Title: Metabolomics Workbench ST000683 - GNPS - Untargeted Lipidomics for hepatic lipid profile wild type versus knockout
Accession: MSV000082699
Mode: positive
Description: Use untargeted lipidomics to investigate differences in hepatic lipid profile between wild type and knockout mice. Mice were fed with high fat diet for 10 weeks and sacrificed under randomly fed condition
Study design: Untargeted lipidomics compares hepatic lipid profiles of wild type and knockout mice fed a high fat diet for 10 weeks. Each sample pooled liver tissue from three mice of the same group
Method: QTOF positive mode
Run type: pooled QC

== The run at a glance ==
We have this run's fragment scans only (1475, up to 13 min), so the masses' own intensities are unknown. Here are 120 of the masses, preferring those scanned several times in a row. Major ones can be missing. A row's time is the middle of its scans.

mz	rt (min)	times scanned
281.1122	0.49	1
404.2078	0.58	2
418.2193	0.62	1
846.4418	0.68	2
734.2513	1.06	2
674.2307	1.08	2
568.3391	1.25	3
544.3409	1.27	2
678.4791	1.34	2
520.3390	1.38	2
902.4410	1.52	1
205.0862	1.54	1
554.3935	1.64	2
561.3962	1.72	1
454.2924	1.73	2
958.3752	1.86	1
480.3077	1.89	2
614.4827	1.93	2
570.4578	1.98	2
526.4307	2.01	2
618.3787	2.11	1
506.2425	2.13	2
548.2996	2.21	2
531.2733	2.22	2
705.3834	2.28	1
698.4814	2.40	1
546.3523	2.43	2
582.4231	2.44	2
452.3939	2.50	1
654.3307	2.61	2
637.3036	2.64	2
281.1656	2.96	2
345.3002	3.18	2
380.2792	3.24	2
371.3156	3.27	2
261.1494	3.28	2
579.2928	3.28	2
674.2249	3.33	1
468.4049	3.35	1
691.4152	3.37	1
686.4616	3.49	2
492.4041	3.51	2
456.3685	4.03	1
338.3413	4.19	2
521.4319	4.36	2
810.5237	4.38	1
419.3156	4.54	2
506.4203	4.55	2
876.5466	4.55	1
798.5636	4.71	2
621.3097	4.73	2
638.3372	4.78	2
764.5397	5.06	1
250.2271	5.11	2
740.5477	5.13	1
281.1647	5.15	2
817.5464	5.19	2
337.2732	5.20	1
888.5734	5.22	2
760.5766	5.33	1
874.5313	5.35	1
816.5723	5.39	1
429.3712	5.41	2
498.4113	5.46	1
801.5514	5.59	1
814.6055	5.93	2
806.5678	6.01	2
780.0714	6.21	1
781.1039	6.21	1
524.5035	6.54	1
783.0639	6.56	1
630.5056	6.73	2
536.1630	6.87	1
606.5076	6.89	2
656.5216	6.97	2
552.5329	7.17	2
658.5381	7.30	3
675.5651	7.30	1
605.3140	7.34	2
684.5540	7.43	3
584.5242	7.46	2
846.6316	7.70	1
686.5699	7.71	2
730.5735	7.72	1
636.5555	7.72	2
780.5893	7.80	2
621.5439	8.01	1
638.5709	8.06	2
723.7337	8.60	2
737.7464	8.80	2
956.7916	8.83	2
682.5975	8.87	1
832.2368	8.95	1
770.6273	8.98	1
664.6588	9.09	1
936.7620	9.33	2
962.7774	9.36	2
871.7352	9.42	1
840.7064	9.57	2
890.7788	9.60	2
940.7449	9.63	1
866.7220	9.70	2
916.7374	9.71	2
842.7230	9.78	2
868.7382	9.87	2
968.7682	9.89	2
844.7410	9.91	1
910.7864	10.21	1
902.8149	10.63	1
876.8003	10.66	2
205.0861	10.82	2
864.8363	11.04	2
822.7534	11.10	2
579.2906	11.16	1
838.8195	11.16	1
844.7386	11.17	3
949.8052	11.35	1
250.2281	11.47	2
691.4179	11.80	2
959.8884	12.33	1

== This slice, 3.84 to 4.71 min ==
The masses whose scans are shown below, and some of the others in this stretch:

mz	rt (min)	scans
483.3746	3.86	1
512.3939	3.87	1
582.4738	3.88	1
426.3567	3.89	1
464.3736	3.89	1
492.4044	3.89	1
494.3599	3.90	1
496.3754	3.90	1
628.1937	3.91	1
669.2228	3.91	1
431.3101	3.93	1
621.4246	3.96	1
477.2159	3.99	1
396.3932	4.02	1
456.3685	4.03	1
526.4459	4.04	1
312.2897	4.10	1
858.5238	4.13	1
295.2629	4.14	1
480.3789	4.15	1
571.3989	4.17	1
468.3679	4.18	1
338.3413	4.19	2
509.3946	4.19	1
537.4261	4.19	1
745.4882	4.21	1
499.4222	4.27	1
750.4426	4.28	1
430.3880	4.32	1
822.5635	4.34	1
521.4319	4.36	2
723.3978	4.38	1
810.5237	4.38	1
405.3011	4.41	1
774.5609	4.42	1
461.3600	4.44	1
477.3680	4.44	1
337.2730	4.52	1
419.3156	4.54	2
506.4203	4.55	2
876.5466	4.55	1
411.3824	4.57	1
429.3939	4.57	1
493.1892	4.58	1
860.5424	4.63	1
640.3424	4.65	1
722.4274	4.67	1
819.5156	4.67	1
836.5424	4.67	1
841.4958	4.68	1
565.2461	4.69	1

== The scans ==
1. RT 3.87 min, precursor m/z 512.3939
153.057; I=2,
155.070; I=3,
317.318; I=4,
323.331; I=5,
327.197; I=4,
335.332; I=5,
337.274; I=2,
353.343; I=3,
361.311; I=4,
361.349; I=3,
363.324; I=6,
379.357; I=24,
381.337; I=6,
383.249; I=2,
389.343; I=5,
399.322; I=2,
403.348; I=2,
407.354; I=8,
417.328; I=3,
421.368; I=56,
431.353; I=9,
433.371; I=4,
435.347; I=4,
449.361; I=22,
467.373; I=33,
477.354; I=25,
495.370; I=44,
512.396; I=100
C29H54NO6+; most likely C29H50O6 as [M+NH4]+. No structure assigned.
Assigned peaks:
- 512.396 = C29H54NO6+ (precursor)
- 495.370 = C29H51O6+
- 467.373 = C28H51O5+
- 449.361 = C28H49O4+
- 435.347 = C27H47O4+
- 431.353 = C28H47O3+
- 421.368 = C27H49O3+
- 407.354 = C26H47O3+
- 389.343 = C26H45O2+
- 381.337 = C24H45O3+
- 379.357 = C25H47O2+
- 363.324 = C24H43O2+
- 361.349 = C25H45O+
- 361.311 = C24H41O2+
- 353.343 = C23H45O2+
- 337.274 = C21H37O3+
- 335.332 = C23H43O+
- 323.331 = C22H43O+
- 155.070 = C8H11O3+

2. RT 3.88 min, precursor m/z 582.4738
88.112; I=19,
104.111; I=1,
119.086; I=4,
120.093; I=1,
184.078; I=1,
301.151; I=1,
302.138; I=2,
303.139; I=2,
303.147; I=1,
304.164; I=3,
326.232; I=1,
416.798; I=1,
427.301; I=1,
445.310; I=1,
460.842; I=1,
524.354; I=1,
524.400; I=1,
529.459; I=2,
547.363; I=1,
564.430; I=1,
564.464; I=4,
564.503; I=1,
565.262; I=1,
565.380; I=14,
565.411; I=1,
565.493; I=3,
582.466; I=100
Losses from the precursor: H2O to 564.464. Fragments with one fitting formula: 119.086 C9H11+, 88.112 C5H14N+.

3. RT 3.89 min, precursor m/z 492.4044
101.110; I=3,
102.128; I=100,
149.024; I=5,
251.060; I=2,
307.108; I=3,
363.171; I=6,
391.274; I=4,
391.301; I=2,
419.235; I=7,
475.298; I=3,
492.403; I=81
Candidate ion formulas, none certain: C30H54NO4+, score 0.43. Fragments with one fitting formula: 102.128 C6H16N+.

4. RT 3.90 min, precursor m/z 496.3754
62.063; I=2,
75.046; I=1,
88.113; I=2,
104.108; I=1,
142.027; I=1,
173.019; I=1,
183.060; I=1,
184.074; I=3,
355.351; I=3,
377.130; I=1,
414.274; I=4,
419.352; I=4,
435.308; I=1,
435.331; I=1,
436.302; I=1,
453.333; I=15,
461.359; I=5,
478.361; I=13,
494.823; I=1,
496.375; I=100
Best ion formula, uncertain: C25H55NO6P+. Class: Glycerophospholipids. This scan alone may not settle the call.
Assigned peaks:
- 496.375 = C25H55NO6P+ (precursor)
- 453.333 = C23H50O6P+
- 184.074 = C5H15NO4P+
- 104.108 = C5H14NO+
- 88.113 = C5H14N+

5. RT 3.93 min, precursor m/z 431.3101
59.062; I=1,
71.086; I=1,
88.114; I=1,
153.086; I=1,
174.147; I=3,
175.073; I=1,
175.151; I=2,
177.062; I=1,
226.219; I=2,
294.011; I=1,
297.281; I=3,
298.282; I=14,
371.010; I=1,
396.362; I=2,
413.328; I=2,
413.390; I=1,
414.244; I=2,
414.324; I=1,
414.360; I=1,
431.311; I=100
Best ion formula, uncertain: C25H44NaO4+. This ion alone may not settle the call.

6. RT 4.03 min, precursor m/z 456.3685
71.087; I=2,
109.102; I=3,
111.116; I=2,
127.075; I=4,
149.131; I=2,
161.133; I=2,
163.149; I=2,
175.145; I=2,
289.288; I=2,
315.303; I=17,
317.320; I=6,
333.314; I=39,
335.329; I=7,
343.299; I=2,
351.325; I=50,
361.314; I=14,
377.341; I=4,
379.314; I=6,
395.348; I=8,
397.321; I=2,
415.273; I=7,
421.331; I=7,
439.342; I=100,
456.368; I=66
C26H50NO5+; most likely C26H46O5 as [M+NH4]+. No structure assigned.
Chance of each structure for C26H46O5 [M+NH4]+:
- CCCCCCCCCCCCCCCCCC=C1CC(CO)(COC(C)=O)OC1=O 0.46
- not listed 0.54
Assigned peaks:
- 456.368 = C26H50NO5+ (precursor)
- 439.342 = C26H47O5+
- 421.331 = C26H45O4+
- 351.325 = C23H43O2+
- 335.329 = C23H43O+
- 333.314 = C23H41O+
- 317.320 = C23H41+
- 315.303 = C23H39+

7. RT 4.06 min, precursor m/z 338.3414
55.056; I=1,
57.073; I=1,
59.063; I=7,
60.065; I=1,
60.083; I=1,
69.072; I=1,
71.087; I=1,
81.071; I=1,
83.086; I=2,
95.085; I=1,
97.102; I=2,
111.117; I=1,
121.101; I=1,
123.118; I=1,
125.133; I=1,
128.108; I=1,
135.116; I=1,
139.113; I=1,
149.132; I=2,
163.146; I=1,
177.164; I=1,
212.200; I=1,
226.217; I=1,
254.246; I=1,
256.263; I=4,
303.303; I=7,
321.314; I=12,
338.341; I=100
Tentatively the lipid FA 22:1 amide (C22H43NO, [M+H]+).
Assigned peaks:
- 338.341 = C22H44NO+ (precursor)
- 321.314 = C22H41O+
- 303.303 = C22H39+
- 256.263 = C16H34NO+
- 226.217 = C14H28NO+
- 212.200 = C13H26NO+
- 177.164 = C13H21+
- 149.132 = C11H17+
- 139.113 = C9H15O+
- 135.116 = C10H15+
- 128.108 = C7H14NO+
- 125.133 = C9H17+
- 123.118 = C9H15+
- 121.101 = C9H13+
- 111.117 = C8H15+
- 97.102 = C7H13+
- 95.085 = C7H11+
- 83.086 = C6H11+
- 81.071 = C6H9+

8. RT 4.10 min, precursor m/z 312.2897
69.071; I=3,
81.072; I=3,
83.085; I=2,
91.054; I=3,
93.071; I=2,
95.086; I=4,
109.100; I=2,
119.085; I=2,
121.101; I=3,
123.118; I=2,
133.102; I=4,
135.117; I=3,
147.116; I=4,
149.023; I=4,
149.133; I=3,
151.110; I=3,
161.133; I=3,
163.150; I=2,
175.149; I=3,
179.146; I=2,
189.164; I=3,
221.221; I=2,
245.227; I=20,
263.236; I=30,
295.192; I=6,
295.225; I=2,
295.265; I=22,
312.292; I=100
Composition C19H38NO2+; not identified further. Class: Fatty Acyls.
Assigned peaks:
- 312.292 = C19H38NO2+ (precursor)
- 295.265 = C19H35O2+
- 263.236 = C18H31O+
- 245.227 = C18H29+
- 161.133 = C12H17+
- 149.133 = C11H17+
- 135.117 = C10H15+
- 133.102 = C10H13+
- 123.118 = C9H15+
- 121.101 = C9H13+
- 95.086 = C7H11+
- 93.071 = C7H9+
- 91.054 = C7H7+
- 83.085 = C6H11+
- 69.071 = C5H9+

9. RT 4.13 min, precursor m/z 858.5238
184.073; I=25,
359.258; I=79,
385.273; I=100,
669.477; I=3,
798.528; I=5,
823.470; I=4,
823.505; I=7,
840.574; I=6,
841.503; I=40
Composition C48H77NO10P+; not identified further. Class: Glycerophospholipids.
Assigned peaks:
- 841.503 = C48H74O10P+
- 359.258 = C23H35O3+
- 184.073 = C5H15NO4P+

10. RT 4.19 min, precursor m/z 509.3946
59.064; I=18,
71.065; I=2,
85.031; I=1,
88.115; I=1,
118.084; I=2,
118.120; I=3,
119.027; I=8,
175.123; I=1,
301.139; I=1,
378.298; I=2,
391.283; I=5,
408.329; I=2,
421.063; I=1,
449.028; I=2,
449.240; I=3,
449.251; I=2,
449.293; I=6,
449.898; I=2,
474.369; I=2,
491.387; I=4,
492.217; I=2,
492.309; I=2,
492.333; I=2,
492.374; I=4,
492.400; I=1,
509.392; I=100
Composition C29H53N2O5+; not identified further. This ion alone may not settle the call.

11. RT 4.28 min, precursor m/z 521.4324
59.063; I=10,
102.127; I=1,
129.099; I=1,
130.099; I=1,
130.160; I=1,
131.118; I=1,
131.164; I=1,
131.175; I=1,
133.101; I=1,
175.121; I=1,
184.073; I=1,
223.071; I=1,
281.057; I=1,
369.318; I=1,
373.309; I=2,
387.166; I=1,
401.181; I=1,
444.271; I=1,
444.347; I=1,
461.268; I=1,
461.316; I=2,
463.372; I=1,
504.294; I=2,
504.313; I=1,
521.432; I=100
Fragments with one fitting formula: 133.101 C10H13+, 131.118 C6H15N2O+, 130.160 C8H20N+, 102.127 C6H16N+.

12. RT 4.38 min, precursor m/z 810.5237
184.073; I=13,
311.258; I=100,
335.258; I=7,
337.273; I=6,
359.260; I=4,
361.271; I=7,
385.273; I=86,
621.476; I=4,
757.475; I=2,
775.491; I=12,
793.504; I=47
C44H77NO10P+; most likely C44H73O10P as [M+NH4]+. No structure assigned. Class: Glycerophospholipids.
Assigned peaks:
- 793.504 = C44H74O10P+
- 775.491 = C44H72O9P+
- 337.273 = C21H37O3+
- 335.258 = C21H35O3+
- 311.258 = C19H35O3+
- 184.073 = C5H15NO4P+

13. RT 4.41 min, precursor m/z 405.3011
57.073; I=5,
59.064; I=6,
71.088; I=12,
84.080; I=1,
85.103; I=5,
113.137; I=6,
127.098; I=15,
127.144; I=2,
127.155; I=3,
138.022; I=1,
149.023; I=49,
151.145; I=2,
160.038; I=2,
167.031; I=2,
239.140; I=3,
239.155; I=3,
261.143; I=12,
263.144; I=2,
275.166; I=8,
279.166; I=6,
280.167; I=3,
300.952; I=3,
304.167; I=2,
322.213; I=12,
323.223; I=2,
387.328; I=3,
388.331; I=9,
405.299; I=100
Best ion formula, uncertain: C25H41O4+. This scan alone may not settle the call.

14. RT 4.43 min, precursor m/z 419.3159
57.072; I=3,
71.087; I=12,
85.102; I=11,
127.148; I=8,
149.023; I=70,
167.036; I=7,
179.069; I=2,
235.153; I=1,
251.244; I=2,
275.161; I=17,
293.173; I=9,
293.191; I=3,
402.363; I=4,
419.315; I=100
Best ion formula, uncertain: C26H43O4+. The call may need more than this one scan.
Chance of each structure for C26H42O4 [M+H]+:
- Diisononyl phthalate, CC(C)CCCCCCOC(=O)c1ccccc1C(=O)OCCCCCCC(C)C 0.16
- Maxacalcitol, C=C1C(=CC=C2CCCC3(C)C2CCC3C(C)OCCC(C)(C)O)CC(O)CC1O 0.12
- Bis(3,5,5-trimethylhexyl) phthalate, CC(CCOC(=O)c1ccccc1C(=O)OCCC(C)CC(C)(C)C)CC(C)(C)C 0.05
- Dinonyl phthalate, CCCCCCCCCOC(=O)c1ccccc1C(=O)OCCCCCCCCC 0.04
- not listed 0.63
Assigned peaks:
- 419.315 = C26H43O4+ (precursor)
- 149.023 = C8H5O3+
- 127.148 = C9H19+
- 85.102 = C6H13+

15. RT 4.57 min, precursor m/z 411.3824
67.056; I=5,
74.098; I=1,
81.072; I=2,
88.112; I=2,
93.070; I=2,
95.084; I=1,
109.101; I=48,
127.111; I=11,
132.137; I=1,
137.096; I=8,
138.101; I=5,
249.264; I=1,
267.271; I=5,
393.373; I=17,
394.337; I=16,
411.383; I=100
Composition C26H51O3+; not identified further. This ion alone may not settle the call.
Assigned peaks:
- 411.383 = C26H51O3+ (precursor)
- 393.373 = C26H49O2+
- 137.096 = C9H13O+
- 127.111 = C8H15O+
- 109.101 = C8H13+
- 93.070 = C7H9+

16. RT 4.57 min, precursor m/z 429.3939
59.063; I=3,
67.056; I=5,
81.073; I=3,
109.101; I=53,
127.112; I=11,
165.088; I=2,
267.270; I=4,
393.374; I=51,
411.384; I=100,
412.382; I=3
C26H53O4+; most likely C26H52O4 as [M+H]+. No structure assigned. Class: Fatty Acyls.
Assigned peaks:
- 411.384 = C26H51O3+
- 393.374 = C26H49O2+
- 267.270 = C18H35O+
- 127.112 = C8H15O+
- 109.101 = C8H13+

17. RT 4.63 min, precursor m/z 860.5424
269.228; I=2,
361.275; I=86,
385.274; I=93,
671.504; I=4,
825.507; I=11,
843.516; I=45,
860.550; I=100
Best ion formula, uncertain: C48H79NO10P+.
Assigned peaks:
- 860.550 = C48H79NO10P+ (precursor)
- 843.516 = C48H76O10P+
- 825.507 = C48H74O9P+
- 361.275 = C23H37O3+

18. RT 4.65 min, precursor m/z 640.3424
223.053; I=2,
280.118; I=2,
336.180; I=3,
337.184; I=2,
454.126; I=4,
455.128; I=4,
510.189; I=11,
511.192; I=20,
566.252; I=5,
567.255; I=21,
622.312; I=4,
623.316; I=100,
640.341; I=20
Candidate ion formulas, none certain: C31H50N3O11+, score 0.33. Losses from the precursor: NH3 to 623.316.

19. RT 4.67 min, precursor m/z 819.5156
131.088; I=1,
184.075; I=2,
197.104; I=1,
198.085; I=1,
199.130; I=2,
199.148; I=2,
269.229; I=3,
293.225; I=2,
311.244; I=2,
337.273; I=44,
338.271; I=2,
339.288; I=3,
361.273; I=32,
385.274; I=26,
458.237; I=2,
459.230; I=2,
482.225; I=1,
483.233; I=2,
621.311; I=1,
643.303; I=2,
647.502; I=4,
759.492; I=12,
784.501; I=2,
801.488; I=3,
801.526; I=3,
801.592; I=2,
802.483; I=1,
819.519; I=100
Best ion formula, uncertain: C46H76O10P+.
Assigned peaks:
- 819.519 = C46H76O10P+ (precursor)
- 759.492 = C44H72O8P+
- 459.230 = C26H36O5P+
- 385.274 = C25H37O3+
- 361.273 = C23H37O3+
- 339.288 = C21H39O3+
- 337.273 = C21H37O3+
- 199.148 = C15H19+

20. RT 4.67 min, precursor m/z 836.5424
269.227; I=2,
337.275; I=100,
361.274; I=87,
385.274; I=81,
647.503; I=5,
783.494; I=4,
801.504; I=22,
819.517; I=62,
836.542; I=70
C46H79NO10P+; most likely C46H75O10P as [M+NH4]+. No structure assigned.
Assigned peaks:
- 836.542 = C46H79NO10P+ (precursor)
- 819.517 = C46H76O10P+
- 801.504 = C46H74O9P+
- 385.274 = C25H37O3+
- 361.274 = C23H37O3+
- 337.275 = C21H37O3+

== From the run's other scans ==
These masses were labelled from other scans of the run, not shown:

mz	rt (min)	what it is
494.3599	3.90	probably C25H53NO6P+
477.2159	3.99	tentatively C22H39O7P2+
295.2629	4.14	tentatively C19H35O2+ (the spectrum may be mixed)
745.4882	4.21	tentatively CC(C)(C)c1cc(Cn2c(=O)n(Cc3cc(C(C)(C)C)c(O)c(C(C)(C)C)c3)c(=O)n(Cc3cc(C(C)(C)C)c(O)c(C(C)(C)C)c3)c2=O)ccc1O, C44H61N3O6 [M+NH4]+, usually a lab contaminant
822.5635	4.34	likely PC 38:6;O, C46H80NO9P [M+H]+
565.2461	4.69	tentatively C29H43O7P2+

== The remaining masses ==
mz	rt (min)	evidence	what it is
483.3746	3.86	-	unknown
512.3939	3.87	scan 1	probably C29H50O6 [M+NH4]+
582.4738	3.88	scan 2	unknown
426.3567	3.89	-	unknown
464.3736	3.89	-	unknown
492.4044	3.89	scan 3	unknown
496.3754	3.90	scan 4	tentatively C25H55NO6P+
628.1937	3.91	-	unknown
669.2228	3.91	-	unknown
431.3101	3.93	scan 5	tentatively C25H44NaO4+
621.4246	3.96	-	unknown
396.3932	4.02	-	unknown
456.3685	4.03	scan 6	probably C26H46O5 [M+NH4]+
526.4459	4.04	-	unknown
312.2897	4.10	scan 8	C19H38NO2+
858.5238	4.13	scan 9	C48H77NO10P+
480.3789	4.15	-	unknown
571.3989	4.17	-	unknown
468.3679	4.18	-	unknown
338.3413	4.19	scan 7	tentatively FA 22:1 amide, C22H43NO [M+H]+, usually a lab contaminant
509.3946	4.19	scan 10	probably C29H53N2O5+
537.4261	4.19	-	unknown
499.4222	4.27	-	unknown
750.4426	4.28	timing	probably [M+Na]+ of the molecule that gives 745.4882 (C44H61N3O6), usually a lab contaminant
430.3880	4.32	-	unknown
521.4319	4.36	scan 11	unknown
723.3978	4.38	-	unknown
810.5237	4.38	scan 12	probably C44H73O10P [M+NH4]+
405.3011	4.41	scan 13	tentatively C25H41O4+
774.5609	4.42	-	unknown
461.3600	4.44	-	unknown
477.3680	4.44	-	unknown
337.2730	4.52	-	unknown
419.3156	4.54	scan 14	tentatively C26H43O4+
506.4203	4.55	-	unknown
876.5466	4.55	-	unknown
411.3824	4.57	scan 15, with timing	probably [M+H-H2O]+ of the molecule that gives 429.3939 (C26H52O4)
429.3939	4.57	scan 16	probably C26H52O4 [M+H]+
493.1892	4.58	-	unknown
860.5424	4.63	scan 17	tentatively C48H79NO10P+
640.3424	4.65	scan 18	unknown
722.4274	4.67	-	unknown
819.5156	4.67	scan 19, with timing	probably [M+H]+ of the molecule that gives 836.5424 (C46H75O10P)
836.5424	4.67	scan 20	probably C46H75O10P [M+NH4]+
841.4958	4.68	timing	probably [M+Na]+ of the molecule that gives 836.5424 (C46H75O10P)

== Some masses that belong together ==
- At 4.21 min, 2 masses probably come from one molecule, tentatively CC(C)(C)c1cc(Cn2c(=O)n(Cc3cc(C(C)(C)C)c(O)c(C(C)(C)C)c3)c(=O)n(Cc3cc(C(C)(C)C)c(O)c(C(C)(C)C)c3)c2=O)ccc1O (C44H61N3O6), usually a lab contaminant: 745.4882 [M+NH4]+ and 750.4426 [M+Na]+.
- At 4.57 min, 2 masses probably come from one molecule, C26H52O4: 429.3939 [M+H]+ and 411.3824 [M+H-H2O]+.
- At 4.67 min, 3 masses probably come from one molecule, C46H75O10P: 836.5424 [M+NH4]+, 819.5156 [M+H]+ and 841.4958 [M+Na]+.